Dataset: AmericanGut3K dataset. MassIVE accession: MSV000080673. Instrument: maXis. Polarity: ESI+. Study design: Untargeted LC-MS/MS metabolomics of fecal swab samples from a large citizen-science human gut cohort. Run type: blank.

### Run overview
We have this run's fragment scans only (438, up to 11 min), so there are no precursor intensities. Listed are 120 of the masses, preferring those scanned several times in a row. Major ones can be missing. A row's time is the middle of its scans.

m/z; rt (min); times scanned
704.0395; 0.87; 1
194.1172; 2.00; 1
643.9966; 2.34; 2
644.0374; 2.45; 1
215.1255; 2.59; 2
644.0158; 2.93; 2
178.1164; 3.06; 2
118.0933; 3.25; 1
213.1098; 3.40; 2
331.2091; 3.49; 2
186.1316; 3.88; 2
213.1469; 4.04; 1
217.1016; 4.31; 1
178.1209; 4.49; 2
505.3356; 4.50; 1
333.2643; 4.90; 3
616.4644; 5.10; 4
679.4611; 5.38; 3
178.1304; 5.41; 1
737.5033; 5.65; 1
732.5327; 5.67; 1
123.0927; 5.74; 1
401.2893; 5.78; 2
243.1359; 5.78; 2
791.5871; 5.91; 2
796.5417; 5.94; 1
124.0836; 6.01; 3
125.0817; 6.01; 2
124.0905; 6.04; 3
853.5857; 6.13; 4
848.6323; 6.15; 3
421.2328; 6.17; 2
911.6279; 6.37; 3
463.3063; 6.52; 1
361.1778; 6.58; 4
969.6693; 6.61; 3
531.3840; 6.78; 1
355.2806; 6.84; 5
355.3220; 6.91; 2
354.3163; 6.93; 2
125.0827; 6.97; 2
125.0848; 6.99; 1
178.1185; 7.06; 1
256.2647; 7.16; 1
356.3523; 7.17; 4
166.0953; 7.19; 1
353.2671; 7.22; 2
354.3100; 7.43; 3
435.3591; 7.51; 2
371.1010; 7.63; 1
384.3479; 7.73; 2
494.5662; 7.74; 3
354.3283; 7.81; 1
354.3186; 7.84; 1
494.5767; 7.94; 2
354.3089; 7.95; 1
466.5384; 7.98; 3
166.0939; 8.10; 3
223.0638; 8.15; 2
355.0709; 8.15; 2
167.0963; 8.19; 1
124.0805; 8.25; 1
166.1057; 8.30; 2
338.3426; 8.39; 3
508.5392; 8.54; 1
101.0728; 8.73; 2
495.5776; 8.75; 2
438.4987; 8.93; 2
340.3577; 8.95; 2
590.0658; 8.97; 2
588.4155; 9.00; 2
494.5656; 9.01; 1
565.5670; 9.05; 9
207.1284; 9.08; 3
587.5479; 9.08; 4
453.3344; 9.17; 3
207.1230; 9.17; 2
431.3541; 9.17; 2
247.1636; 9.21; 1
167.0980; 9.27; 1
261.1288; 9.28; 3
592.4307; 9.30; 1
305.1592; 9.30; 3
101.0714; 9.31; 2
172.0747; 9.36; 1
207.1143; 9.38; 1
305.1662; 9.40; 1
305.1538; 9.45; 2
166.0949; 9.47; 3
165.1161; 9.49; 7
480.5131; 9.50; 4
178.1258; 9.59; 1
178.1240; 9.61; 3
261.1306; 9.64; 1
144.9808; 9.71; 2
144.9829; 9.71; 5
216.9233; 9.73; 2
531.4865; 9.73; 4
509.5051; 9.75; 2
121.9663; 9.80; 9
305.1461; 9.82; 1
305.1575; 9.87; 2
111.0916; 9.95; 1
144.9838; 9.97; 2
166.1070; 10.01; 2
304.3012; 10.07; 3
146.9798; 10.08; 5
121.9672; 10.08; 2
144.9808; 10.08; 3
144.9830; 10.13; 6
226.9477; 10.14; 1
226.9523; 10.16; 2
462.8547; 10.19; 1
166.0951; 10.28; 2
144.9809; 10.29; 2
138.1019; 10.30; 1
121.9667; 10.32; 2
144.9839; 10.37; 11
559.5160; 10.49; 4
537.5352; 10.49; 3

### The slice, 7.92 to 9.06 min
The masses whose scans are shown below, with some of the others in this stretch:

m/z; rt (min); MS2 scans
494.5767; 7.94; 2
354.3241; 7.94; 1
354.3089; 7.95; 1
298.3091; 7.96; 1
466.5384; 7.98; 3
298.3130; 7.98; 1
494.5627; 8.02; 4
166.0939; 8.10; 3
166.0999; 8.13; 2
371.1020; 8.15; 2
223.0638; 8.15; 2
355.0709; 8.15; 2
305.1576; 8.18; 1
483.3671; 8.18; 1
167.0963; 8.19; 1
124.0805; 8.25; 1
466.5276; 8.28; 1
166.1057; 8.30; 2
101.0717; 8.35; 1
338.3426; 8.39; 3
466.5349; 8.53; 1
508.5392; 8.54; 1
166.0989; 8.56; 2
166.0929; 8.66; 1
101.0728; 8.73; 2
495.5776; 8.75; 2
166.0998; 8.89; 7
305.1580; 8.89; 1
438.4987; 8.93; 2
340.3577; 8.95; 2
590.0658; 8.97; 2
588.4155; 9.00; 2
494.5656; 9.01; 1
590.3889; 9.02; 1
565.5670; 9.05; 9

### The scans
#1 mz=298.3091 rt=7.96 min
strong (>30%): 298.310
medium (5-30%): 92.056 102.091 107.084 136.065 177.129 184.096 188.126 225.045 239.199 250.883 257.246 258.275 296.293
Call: Best ion formula, uncertain: C19H40NO+. This scan alone may not settle the call.

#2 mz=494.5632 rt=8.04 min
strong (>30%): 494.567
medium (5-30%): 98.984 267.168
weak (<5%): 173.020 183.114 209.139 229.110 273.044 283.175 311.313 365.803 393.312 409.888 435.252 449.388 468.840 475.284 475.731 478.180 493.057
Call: Best ion formula, uncertain: C34H72N+. This scan alone may not settle the call.

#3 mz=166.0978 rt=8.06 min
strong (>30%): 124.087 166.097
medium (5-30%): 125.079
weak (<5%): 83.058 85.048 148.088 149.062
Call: C8H12N3O+; most likely C8H11N3O as [M+H]+. No structure assigned. This scan alone may not settle the call.
Peaks:
124.087 = C6H10N3+ loss of C2H2O
166.097 = precursor
Chance of each structure for C8H11N3O [M+H]+:
N-(2,5-dimethylpyrimidin-4-yl)acetamide, CC(=O)Nc1nc(C)ncc1C (in silico) 0.06
N-(2,6-dimethylpyrimidin-4-yl)acetamide, CC(=O)Nc1cc(C)nc(C)n1 (in silico) 0.04
N-(4,6-dimethylpyrimidin-2-yl)acetamide, CC(=O)Nc1nc(C)cc(C)n1 0.04
not listed 0.86

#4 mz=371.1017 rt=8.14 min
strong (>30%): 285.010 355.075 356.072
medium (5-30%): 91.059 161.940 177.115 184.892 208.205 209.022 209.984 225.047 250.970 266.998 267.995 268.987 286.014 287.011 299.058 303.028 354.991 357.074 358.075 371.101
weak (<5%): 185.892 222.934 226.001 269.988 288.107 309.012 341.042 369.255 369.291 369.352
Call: Reads as siloxane background ion.

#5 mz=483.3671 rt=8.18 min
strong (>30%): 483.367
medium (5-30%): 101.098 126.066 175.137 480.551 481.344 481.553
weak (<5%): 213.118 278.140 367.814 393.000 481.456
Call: Best ion formula, uncertain: C26H52NaO6+. This scan alone may not settle the call.

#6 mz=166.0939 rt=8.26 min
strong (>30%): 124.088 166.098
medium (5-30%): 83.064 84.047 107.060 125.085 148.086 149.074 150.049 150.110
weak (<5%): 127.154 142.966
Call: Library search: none. No formula scored well.

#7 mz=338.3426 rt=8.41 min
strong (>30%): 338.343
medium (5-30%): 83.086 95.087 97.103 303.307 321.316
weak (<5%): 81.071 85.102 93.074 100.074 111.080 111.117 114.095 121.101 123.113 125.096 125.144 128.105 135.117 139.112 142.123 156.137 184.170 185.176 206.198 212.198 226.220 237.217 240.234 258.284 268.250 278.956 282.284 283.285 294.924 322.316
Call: Tentatively the lipid FA 22:1 amide (C22H43NO, [M+H]+).

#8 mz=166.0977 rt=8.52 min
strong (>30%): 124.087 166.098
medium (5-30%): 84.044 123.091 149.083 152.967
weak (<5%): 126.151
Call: C8H12N3O+; most likely C8H11N3O as [M+H]+. No structure assigned.
Peaks:
84.044 = C4H6NO+ loss of C4H6N2
123.091 = C7H11N2+ loss of HNCO
124.087 = C6H10N3+ loss of C2H2O
166.098 = precursor
Chance of each structure for C8H11N3O [M+H]+:
N-(2,4-diaminophenyl)acetamide, CC(=O)Nc1ccc(N)cc1N 0.06
CC(=O)Nc1ccc(C)c(N)n1 (in silico) 0.05
CC(=O)Nc1nc(N)ccc1C (in silico) 0.04
CC(=O)Nc1cc(C)cc(N)n1 (in silico) 0.04
not listed 0.81

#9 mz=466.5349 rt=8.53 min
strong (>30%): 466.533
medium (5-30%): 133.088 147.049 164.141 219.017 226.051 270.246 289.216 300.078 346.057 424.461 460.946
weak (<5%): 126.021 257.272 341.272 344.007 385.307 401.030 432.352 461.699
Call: Best ion formula, uncertain: C32H68N+.

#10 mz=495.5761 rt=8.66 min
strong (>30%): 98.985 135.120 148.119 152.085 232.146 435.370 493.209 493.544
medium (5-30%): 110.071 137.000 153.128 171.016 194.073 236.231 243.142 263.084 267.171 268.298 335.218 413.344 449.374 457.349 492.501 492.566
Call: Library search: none. No formula scored well. Small ions: 153.128 C10H17O+, 110.071 C5H8N3+.

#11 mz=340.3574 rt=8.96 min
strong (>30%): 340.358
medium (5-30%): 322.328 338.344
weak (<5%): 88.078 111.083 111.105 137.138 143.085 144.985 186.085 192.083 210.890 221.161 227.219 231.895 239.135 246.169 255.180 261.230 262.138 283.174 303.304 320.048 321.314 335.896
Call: Best ion formula, uncertain: C22H46NO+. This scan alone may not settle the call.

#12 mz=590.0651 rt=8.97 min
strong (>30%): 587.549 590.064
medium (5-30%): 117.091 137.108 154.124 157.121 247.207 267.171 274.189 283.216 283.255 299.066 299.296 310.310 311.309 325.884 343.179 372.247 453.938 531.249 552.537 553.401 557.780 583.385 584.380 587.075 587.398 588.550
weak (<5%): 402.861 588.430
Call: Reads as inorganic or metal-containing ion. This scan alone may not settle the call.

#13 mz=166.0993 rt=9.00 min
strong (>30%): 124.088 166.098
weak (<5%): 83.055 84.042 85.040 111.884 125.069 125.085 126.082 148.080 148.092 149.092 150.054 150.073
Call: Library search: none. No formula scored well. Precursor loses C2H2O to 124.088. Small ions: 85.040 C3H5N2O+.

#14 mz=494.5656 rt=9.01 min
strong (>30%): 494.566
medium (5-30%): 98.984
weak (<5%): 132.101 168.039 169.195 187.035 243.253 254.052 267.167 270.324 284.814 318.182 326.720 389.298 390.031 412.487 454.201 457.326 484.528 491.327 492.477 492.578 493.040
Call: Best ion formula, uncertain: C34H72N+.

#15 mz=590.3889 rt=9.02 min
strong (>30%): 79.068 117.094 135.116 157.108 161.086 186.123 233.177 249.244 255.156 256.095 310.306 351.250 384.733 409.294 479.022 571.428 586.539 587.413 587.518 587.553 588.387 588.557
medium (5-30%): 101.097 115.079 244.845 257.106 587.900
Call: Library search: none. No formula scored well. Small ions: 157.108 C6H13N4O+, 135.116 C10H15+, 101.097 C6H13O+.

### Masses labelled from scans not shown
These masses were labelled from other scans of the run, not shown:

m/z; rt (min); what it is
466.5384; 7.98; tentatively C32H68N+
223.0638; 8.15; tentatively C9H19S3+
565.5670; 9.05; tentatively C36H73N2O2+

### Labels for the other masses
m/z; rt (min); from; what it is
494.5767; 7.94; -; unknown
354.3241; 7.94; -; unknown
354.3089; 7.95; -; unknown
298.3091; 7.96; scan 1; tentatively C19H40NO+
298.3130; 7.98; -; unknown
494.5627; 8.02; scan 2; tentatively C34H72N+
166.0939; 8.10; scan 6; unknown
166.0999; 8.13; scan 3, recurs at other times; probably C8H11N3O [M+H]+ (perhaps background, or a peak's tail)
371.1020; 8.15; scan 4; probably a siloxane background ion
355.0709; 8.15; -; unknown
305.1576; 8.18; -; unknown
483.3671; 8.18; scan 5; tentatively C26H52NaO6+
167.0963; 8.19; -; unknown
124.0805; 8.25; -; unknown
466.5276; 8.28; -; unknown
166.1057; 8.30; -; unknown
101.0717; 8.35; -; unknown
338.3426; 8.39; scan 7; tentatively FA 22:1 amide, C22H43NO [M+H]+, usually a lab contaminant
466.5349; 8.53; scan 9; tentatively C32H68N+
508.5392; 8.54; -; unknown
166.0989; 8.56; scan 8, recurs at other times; probably C8H11N3O [M+H]+ (perhaps background, or a peak's tail)
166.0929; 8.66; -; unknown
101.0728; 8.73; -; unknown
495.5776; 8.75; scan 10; unknown
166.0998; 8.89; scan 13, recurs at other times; unknown (perhaps background, or a peak's tail)
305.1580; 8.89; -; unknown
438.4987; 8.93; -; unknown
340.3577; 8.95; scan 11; tentatively C22H46NO+
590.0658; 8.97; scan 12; probably an inorganic or metal-containing ion
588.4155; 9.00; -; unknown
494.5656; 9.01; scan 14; tentatively C34H72N+
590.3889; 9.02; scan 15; unknown